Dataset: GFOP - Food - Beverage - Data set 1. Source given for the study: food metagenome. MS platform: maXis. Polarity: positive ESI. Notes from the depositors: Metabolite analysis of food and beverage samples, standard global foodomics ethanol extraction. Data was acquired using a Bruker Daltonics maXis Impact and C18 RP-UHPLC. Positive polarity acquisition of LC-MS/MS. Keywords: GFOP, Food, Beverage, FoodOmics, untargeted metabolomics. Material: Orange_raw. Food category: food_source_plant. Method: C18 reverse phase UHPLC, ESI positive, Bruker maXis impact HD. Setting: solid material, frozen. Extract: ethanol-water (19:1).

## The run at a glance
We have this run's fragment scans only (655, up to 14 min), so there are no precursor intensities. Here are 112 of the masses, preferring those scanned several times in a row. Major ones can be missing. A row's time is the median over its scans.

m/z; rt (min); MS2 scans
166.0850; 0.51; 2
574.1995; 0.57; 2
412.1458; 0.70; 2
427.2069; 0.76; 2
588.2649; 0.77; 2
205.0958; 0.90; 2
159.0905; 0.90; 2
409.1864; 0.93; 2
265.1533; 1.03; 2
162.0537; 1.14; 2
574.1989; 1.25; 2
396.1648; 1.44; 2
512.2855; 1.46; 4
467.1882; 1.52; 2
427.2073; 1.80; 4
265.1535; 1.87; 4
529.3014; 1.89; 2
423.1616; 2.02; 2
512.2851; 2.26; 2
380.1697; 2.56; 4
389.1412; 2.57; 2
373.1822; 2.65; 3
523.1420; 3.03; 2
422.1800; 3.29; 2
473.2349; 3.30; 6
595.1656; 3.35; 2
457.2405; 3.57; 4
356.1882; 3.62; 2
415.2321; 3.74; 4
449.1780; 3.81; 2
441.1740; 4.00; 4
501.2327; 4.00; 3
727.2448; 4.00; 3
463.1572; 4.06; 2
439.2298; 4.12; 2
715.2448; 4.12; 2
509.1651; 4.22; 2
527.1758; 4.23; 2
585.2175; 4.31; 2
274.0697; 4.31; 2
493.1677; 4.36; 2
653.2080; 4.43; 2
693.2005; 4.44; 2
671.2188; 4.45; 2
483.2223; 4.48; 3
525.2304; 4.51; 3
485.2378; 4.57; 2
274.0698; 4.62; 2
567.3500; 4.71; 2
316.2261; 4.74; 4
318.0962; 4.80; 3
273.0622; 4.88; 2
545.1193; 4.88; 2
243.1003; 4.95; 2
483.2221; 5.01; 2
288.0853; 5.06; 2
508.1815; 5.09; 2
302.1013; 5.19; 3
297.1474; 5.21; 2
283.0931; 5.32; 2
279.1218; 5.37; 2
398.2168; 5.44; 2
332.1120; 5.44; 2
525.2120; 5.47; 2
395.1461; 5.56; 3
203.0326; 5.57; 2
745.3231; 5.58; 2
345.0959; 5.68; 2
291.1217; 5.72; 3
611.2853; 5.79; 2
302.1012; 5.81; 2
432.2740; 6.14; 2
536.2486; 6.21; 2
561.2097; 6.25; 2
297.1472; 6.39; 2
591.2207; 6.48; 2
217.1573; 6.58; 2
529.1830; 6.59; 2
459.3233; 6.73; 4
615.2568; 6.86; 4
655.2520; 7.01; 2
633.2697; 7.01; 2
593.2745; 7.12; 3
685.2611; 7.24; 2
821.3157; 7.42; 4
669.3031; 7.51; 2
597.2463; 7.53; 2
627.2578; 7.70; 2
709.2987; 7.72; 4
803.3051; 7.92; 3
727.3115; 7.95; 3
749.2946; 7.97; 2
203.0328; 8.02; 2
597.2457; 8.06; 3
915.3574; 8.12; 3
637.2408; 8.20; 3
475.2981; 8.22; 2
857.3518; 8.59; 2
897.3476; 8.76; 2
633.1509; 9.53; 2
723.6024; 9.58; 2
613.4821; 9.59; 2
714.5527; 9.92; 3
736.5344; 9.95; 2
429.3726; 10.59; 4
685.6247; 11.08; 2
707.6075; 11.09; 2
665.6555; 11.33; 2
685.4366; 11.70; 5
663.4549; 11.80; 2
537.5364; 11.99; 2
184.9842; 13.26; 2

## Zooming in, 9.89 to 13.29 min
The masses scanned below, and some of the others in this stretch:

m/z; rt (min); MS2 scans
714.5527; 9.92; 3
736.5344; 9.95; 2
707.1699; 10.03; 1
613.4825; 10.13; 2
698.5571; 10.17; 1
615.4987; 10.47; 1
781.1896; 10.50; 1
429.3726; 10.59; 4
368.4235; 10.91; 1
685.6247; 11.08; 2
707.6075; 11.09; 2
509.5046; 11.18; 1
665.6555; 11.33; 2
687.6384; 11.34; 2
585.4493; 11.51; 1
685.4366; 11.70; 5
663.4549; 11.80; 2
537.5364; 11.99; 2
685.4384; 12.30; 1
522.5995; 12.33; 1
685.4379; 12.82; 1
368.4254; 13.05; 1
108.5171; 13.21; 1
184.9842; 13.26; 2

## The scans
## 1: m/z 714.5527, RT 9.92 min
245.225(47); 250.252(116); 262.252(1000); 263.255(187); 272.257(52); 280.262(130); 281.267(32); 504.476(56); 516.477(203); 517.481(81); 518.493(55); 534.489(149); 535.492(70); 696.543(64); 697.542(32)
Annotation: Neutral losses: C6H12O6 to 534.489. A weak lead: HexCer 34:2;O3, C40H75NO9, [M+H]+.

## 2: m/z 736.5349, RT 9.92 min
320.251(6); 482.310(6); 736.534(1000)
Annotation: Appears at about the same time as scan 1, and together they fit one molecule, C40H75NO9, as [M+H]+ there and [M+Na]+ here. A weak lead: HexCer 34:2;O3, C40H75NO9, [M+Na]+. This ion alone may not settle the call.

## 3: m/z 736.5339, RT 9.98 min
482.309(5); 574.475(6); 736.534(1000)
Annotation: Elutes with scan 1, and together they fit one molecule, C40H75NO9, as [M+H]+ there and [M+Na]+ here. A weak lead: HexCer 34:2;O3, C40H75NO9, [M+Na]+. This ion alone may not settle the call.

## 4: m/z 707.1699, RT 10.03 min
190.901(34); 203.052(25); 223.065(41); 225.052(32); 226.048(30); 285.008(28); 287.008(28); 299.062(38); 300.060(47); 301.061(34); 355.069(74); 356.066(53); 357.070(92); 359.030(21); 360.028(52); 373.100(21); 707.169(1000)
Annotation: Reads as siloxane background ion. This scan alone may not settle the call.

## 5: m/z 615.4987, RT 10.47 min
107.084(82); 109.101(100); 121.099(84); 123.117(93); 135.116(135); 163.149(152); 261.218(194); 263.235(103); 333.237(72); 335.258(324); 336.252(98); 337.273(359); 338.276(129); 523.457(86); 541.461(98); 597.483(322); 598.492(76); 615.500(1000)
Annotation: Neutral losses: H2O to 597.483. Fragments with one fitting formula: 135.116 C10H15+, 123.117 C9H15+, 109.101 C8H13+, 107.084 C8H11+.

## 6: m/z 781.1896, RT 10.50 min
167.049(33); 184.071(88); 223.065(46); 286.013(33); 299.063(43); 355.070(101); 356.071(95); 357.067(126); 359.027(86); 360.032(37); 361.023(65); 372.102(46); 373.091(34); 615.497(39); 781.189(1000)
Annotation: Reads as siloxane background ion. This scan alone may not settle the call.

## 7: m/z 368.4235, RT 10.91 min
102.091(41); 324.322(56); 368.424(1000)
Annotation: Ion formula probably C25H54N+. This scan alone may not settle the call.

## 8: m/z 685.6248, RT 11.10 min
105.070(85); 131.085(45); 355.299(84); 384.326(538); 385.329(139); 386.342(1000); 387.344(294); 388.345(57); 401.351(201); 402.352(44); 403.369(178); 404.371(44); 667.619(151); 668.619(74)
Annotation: Ion formula probably C44H81N2O3+.
Possible structures for C44H80N2O3 [M+H]+ (probability): CCCCCCCCCCCCCCCCCC(=O)NCc1cccc(CNC(=O)CCCCCCCCCCC(O)CCCCCC)c1 0.26; other 0.74

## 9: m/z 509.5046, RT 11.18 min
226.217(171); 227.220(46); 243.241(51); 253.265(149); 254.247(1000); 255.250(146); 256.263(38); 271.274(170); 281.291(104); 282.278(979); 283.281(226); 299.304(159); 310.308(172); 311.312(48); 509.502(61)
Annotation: Tentatively N-[2-(tetradecanoylamino)ethyl]hexadecanamide, CCCCCCCCCCCCCCCC(=O)NCCNC(=O)CCCCCCCCCCCCC or a related isomer (C32H64N2O2, [M+H]+).

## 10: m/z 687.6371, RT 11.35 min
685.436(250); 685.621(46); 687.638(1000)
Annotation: Ion formula C42H84N2NaO3+; adduct and structure open. This ion alone may not settle the call.

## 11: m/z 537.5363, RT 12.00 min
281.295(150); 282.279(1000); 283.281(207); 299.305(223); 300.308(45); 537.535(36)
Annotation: Tentatively N-[2-(hexadecanoylamino)ethyl]hexadecanamide, CCCCCCCCCCCCCCCC(=O)NCCNC(=O)CCCCCCCCCCCCCCC or a related isomer (C34H68N2O2, [M+H]+). Likely class: Fatty Acyls.

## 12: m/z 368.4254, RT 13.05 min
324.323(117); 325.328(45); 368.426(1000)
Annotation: Ion formula probably C25H54N+. This scan alone may not settle the call.

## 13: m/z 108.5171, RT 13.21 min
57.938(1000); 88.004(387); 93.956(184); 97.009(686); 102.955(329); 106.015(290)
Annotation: Reads as inorganic or metal-containing ion. This scan alone may not settle the call.

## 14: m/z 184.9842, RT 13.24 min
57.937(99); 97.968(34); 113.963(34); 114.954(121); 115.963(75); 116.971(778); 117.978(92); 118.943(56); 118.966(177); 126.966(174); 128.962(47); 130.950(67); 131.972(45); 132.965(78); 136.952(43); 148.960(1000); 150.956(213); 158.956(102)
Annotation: Reads as inorganic or metal-containing ion.

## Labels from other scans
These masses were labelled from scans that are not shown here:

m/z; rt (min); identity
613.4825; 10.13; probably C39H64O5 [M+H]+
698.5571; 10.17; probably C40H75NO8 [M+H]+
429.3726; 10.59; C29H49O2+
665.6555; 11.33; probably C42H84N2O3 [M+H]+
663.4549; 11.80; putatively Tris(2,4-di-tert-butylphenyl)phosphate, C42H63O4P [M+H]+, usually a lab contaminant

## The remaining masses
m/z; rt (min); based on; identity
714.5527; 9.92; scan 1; tentatively HexCer 34:2;O3, C40H75NO9 [M+H]+
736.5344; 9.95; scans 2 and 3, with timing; probably [M+Na]+ of the molecule that gives 714.5527 (tentatively HexCer 34:2;O3)
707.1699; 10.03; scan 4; probably a siloxane background ion
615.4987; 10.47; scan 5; unknown
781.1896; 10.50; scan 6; probably a siloxane background ion
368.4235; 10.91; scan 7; tentatively C25H54N+
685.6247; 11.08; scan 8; tentatively C44H81N2O3+
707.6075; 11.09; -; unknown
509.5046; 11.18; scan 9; tentatively N-[2-(tetradecanoylamino)ethyl]hexadecanamide or an isomer, C32H64N2O2 [M+H]+, usually a lab contaminant
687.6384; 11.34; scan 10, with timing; probably [M+Na]+ of the molecule that gives 665.6555 (C42H84N2O3)
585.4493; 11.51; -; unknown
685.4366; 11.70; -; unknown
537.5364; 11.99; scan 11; tentatively N-[2-(hexadecanoylamino)ethyl]hexadecanamide or an isomer, C34H68N2O2 [M+H]+, usually a lab contaminant
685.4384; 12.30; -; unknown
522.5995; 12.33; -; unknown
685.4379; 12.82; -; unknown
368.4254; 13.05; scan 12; tentatively C25H54N+
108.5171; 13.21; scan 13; probably an inorganic or metal-containing ion
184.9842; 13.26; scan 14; probably an inorganic or metal-containing ion

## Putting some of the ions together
- At 9.92 min, 2 masses probably come from one molecule, tentatively HexCer 34:2;O3 (C40H75NO9): 714.5527 [M+H]+ and 736.5344 [M+Na]+.
- At 11.33 min, 2 masses probably come from one molecule, C42H84N2O3: 665.6555 [M+H]+ and 687.6384 [M+Na]+.